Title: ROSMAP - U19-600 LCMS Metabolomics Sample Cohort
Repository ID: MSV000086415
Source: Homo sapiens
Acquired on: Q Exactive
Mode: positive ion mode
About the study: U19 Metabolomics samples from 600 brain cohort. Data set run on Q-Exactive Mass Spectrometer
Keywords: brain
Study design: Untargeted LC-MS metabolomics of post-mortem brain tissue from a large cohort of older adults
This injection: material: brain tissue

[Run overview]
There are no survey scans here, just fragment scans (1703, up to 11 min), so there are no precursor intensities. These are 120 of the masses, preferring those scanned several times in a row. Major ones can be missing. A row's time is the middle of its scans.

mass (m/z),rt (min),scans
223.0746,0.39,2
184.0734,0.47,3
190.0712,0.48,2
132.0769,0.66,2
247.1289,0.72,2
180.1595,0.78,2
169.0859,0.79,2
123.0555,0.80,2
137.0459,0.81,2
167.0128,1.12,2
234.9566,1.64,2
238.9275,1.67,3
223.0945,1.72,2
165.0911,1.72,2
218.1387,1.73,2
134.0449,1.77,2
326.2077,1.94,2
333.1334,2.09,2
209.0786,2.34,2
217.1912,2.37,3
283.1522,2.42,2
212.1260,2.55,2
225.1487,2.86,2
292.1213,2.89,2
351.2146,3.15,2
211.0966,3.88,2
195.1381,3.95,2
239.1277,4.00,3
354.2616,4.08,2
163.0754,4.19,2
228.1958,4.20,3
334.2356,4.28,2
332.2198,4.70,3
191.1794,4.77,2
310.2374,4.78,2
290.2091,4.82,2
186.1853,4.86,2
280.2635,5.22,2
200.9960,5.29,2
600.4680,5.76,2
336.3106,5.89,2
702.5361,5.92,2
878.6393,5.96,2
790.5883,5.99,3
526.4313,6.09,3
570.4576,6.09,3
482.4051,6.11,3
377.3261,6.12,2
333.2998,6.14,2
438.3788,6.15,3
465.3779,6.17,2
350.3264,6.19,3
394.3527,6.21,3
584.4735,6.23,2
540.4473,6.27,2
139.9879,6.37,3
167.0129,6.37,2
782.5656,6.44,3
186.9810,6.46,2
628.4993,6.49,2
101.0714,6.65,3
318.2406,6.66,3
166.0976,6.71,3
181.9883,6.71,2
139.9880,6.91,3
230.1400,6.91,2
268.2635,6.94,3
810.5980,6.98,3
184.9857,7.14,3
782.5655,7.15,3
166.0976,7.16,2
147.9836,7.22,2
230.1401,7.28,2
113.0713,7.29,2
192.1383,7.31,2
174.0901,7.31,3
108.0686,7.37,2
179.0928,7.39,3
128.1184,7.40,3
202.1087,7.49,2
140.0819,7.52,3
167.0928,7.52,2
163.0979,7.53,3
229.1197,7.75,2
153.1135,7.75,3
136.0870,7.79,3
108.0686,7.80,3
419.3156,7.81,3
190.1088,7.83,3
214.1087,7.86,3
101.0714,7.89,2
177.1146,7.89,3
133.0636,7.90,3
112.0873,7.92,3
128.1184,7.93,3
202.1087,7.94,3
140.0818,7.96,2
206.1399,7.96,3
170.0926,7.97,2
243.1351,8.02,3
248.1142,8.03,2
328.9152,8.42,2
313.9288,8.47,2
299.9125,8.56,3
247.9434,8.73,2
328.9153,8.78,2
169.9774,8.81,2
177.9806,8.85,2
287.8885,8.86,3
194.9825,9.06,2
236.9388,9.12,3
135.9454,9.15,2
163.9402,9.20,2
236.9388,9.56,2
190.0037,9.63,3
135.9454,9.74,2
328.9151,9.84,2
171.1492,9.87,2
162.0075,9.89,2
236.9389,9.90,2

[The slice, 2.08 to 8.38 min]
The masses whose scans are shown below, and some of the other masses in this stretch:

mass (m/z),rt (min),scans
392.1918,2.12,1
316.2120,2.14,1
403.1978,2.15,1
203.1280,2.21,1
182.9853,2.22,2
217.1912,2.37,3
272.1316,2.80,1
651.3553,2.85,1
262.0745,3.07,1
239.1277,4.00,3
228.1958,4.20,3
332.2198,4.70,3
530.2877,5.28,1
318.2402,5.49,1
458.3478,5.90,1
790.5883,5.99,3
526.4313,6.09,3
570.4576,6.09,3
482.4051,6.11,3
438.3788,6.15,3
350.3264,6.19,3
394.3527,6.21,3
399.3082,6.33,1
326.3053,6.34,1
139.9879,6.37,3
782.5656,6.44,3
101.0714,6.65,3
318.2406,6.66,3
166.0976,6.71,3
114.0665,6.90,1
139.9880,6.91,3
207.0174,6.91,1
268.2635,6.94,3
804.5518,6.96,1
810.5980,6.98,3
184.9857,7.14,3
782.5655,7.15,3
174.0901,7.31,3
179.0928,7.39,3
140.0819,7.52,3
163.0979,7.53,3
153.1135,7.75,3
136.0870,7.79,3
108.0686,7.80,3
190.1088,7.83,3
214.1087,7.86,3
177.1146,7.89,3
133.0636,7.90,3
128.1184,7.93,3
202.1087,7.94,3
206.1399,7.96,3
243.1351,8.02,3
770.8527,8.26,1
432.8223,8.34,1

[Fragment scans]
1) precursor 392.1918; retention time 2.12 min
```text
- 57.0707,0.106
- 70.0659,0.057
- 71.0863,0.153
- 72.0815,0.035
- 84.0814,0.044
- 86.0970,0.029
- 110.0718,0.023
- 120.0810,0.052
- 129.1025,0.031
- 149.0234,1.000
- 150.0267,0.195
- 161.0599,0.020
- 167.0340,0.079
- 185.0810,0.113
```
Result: Ion formula probably C17H30NO9+. Confidence 0.60.
Peaks: 185.0810 = C9H13O4+; 167.0340 = C8H7O4+; 149.0234 = C8H5O3+; 71.0863 = C5H11+; 57.0707 = C4H9+

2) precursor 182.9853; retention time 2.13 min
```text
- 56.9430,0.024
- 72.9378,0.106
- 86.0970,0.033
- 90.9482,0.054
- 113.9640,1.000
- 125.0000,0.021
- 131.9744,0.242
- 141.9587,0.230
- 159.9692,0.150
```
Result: Likely inorganic or metal-containing ion. Confidence 0.80.

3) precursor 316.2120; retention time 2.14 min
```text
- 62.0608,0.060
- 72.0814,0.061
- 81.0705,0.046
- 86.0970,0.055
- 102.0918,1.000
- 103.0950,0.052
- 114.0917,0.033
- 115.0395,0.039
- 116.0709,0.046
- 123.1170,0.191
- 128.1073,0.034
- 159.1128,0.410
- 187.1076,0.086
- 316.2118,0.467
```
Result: Ion formula probably C16H30NO5+. This scan alone may not settle the call. Confidence 0.75.
Peaks: 316.2118 = C16H30NO5+ precursor; 123.1170 = C9H15+; 116.0709 = C5H10NO2+; 102.0918 = C5H12NO+; 86.0970 = C5H12N+; 81.0705 = C6H9+; 72.0814 = C4H10N+; 62.0608 = C2H8NO+

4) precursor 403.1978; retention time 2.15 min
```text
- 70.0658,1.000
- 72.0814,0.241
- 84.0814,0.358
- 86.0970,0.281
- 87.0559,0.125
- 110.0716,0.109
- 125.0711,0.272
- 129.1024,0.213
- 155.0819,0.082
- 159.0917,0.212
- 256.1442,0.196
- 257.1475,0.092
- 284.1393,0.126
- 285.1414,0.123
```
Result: Tentatively CC(O)C(NC(=O)C(Cc1c[nH]c2ccccc12)NC(=O)C1CCCN1)C(=O)O or a related isomer (C20H26N4O5, [M+H]+). Confidence 0.68. Likely class: Carboxylic acids and derivatives.
Peaks: 284.1393 = C16H18N3O2+; 256.1442 = C15H18N3O+; 159.0917 = C10H11N2+; 155.0819 = C7H11N2O2+; 129.1024 = C6H13N2O+; 125.0711 = C6H9N2O+; 110.0716 = C5H8N3+; 87.0559 = C3H7N2O+; 86.0970 = C5H12N+; 84.0814 = C5H10N+; 72.0814 = C4H10N+; 70.0658 = C4H8N+

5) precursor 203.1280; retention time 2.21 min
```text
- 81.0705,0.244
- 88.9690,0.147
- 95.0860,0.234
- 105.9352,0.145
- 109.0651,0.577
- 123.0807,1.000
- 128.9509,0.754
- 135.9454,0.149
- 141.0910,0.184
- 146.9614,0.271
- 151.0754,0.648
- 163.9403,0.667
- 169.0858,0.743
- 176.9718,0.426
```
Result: Ion formula probably C10H19O4+. This ion alone may not settle the call. Confidence 0.76.
Peaks: 169.0858 = C9H13O3+; 151.0754 = C9H11O2+; 141.0910 = C8H13O2+ (C2H6O2 lost); 123.0807 = C8H11O+; 109.0651 = C7H9O+; 95.0860 = C7H11+; 81.0705 = C6H9+

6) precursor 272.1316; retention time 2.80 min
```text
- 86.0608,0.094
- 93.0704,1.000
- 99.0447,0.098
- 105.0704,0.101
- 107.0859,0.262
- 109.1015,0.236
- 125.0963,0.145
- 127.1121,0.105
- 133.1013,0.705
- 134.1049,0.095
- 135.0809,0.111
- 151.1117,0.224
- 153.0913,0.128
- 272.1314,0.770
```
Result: Ion formula C13H22NO3S+; adduct and structure open. Confidence 0.96.
Peaks: 272.1314 = C13H22NO3S+ precursor; 153.0913 = C9H13O2+; 151.1117 = C10H15O+; 135.0809 = C9H11O+; 133.1013 = C10H13+; 127.1121 = C8H15O+; 125.0963 = C8H13O+; 109.1015 = C8H13+; 107.0859 = C8H11+; 105.0704 = C8H9+; 99.0447 = C5H7O2+; 93.0704 = C7H9+; 86.0608 = C4H8NO+

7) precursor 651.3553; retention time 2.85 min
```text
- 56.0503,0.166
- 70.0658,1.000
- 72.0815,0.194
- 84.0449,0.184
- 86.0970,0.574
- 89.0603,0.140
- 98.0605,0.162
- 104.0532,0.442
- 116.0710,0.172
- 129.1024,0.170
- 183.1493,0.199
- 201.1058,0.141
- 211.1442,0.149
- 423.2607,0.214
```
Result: Small ions: 129.1024 C6H13N2O+, 116.0710 C5H10NO2+, 98.0605 C5H8NO+, 89.0603 C4H9O2+, 86.0970 C5H12N+, 84.0449 C4H6NO+, 72.0815 C4H10N+, 70.0658 C4H8N+. Commonly read as 86.0970 (leucine or isoleucine immonium), 84.0449 (glutamate or glutamine fragment), 70.0658 (proline immonium), though other structures fit. Formula: undetermined. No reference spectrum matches.

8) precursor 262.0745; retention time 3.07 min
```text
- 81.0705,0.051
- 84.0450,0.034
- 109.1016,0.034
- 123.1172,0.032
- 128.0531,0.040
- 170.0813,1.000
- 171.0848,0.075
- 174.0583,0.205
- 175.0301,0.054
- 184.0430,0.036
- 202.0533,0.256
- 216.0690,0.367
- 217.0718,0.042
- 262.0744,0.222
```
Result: Ion formula C10H16NO5S+; adduct and structure open. Confidence 0.97. Likely class: Carboxylic acids and derivatives.
Possible structures for C10H17NO6S [M+H-H2O]+ (probability): O=C(O)CCCC(NC(CCS)C(=O)O)C(=O)O 0.06; CSCCC(NC(CCC(=O)O)C(=O)O)C(=O)O 0.04; something else 0.90
Peaks: 262.0744 = C10H16NO5S+ precursor; 216.0690 = C9H14NO3S+ (CH2O2 lost); 202.0533 = C8H12NO3S+ (C2H4O2 lost); 174.0583 = C7H12NO2S+ (C3H4O3 lost); 170.0813 = C8H12NO3+ (C2H4O2S lost); 81.0705 = C6H9+

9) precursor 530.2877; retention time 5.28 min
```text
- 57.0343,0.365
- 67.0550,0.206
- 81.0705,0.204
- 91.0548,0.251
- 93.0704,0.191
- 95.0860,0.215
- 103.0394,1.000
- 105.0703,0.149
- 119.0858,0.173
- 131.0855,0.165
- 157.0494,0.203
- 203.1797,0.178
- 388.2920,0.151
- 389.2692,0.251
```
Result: Ion formula C26H45NO8P+; adduct and structure open. Confidence 0.92. Likely class: Glycerophospholipids.
Peaks: 389.2692 = C24H37O4+; 203.1797 = C15H23+; 157.0494 = C7H9O4+; 131.0855 = C10H11+; 119.0858 = C9H11+; 105.0703 = C8H9+; 103.0394 = C4H7O3+; 95.0860 = C7H11+; 93.0704 = C7H9+; 91.0548 = C7H7+; 81.0705 = C6H9+; 67.0550 = C5H7+; 57.0343 = C3H5O+

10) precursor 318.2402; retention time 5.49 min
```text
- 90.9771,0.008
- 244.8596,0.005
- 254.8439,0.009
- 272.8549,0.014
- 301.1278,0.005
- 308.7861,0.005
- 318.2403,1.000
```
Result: Ion formula C18H33NNaO2+; adduct and structure open. This ion alone may not settle the call.

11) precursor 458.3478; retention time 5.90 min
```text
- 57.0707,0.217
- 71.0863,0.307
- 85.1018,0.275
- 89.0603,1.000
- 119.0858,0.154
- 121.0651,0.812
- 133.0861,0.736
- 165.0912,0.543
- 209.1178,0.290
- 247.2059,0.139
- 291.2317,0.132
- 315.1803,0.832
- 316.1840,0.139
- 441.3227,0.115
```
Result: Ion formula C25H48NO6+; adduct and structure open. Confidence 1.00. Likely class: Benzene and substituted derivatives.
Peaks: 441.3227 = C25H45O6+ (NH3 lost); 315.1803 = C16H27O6+; 247.2059 = C17H27O+; 209.1178 = C12H17O3+; 165.0912 = C10H13O2+; 121.0651 = C8H9O+; 119.0858 = C9H11+; 85.1018 = C6H13+; 71.0863 = C5H11+; 57.0707 = C4H9+

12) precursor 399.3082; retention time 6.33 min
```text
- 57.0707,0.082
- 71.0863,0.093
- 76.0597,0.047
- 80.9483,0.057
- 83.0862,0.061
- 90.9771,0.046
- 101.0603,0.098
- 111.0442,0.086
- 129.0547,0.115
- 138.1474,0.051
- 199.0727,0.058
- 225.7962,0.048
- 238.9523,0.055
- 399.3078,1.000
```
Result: C21H44NaO5+; most likely C21H44O5 as [M+Na]+. No structure assigned. This ion alone may not settle the call. Confidence 0.92.
Peaks: 399.3078 = C21H44NaO5+ precursor; 129.0547 = C6H9O3+; 111.0442 = C6H7O2+; 101.0603 = C5H9O2+; 83.0862 = C6H11+; 71.0863 = C5H11+; 57.0707 = C4H9+

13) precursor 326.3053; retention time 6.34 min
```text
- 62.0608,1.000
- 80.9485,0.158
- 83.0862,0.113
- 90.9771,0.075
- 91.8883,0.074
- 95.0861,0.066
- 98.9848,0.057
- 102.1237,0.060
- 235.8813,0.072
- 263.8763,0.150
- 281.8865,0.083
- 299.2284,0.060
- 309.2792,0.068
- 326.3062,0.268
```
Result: Lipid: NAE 18:1 (C20H39NO2, [M+H]+).
Peaks: 326.3062 = C20H40NO2+ precursor; 309.2792 = C20H37O2+ (NH3 lost); 95.0861 = C7H11+; 83.0862 = C6H11+; 62.0608 = C2H8NO+

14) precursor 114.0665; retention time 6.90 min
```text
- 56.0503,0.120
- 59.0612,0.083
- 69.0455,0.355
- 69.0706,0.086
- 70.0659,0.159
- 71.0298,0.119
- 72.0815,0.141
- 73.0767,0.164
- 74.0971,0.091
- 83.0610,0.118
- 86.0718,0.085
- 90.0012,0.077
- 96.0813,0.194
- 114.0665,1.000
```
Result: Ion formula probably C4H8N3O+. The call may need more than this one scan.

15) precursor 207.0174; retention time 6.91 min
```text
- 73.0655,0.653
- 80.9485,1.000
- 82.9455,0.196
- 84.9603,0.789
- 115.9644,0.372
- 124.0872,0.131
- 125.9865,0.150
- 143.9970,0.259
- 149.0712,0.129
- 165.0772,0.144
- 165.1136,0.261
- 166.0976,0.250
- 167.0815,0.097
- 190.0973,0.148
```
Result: Likely inorganic or metal-containing ion. Confidence 0.80.

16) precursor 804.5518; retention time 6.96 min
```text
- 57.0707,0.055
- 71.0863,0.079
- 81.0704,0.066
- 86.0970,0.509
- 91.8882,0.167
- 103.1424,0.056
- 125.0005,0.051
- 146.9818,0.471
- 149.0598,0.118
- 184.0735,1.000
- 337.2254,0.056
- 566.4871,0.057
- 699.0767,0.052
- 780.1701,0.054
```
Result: Ion formula probably C44H80NNaO8P+. Confidence 0.88. Likely class: Glycerophospholipids.
Peaks: 149.0598 = C9H9O2+; 146.9818 = C2H5NaO4P+; 86.0970 = C5H12N+; 81.0704 = C6H9+; 71.0863 = C5H11+; 57.0707 = C4H9+

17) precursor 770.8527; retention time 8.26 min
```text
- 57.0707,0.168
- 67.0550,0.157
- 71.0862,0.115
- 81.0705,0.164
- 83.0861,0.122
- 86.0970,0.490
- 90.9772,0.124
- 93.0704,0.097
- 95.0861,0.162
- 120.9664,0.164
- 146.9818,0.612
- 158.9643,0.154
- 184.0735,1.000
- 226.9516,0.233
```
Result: Small ions: 95.0861 C7H11+, 93.0704 C7H9+, 86.0970 C5H12N+, 83.0861 C6H11+, 81.0705 C6H9+. Formula: undetermined. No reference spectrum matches.

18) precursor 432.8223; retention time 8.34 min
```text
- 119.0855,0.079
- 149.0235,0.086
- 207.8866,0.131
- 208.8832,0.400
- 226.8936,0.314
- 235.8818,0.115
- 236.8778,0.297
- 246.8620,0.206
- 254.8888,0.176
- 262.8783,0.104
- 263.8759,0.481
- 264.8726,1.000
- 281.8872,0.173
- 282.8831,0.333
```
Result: Likely inorganic or metal-containing ion. Confidence 0.80.

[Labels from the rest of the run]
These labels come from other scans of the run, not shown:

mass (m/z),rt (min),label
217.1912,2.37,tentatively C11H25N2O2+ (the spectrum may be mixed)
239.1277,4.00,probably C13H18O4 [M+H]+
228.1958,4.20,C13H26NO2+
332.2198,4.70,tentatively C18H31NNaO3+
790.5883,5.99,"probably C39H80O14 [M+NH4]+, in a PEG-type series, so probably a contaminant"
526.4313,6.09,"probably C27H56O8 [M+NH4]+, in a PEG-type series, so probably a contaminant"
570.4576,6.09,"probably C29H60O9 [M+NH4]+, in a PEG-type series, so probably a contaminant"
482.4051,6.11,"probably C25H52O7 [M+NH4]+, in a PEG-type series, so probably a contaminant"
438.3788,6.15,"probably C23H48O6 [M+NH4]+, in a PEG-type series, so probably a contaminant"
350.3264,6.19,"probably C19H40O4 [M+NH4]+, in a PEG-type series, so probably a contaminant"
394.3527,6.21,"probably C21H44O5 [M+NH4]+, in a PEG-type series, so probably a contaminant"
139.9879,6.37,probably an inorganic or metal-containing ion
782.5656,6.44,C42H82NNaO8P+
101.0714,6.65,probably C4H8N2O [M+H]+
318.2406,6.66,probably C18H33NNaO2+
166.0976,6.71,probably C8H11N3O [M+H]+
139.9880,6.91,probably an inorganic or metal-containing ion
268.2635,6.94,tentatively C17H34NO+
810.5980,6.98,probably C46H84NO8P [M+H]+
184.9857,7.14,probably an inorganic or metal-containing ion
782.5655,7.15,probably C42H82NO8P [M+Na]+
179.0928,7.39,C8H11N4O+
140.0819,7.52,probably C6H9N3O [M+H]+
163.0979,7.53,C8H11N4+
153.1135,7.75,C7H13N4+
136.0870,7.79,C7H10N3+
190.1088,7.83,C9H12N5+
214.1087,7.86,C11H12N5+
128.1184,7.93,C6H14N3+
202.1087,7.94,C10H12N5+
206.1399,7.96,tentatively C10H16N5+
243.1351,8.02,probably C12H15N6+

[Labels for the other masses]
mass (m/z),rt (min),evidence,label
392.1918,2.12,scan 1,tentatively C17H30NO9+
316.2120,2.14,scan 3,tentatively C16H30NO5+
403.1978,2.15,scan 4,"tentatively CC(O)C(NC(=O)C(Cc1c[nH]c2ccccc12)NC(=O)C1CCCN1)C(=O)O or an isomer, C20H26N4O5 [M+H]+"
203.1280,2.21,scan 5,tentatively C10H19O4+
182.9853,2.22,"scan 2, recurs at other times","probably an inorganic or metal-containing ion (perhaps background, or a peak's tail)"
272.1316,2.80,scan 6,C13H22NO3S+
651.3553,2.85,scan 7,no label
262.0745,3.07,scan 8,C10H16NO5S+
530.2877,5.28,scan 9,C26H45NO8P+
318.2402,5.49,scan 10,probably C18H33NNaO2+
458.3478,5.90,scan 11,C25H48NO6+
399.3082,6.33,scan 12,probably C21H44O5 [M+Na]+
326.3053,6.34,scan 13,"NAE 18:1, C20H39NO2 [M+H]+"
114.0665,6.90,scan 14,tentatively C4H8N3O+
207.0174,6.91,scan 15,probably an inorganic or metal-containing ion
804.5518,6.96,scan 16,tentatively C44H80NNaO8P+
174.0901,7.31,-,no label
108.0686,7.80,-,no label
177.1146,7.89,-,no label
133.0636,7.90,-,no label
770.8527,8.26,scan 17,no label
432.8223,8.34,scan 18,probably an inorganic or metal-containing ion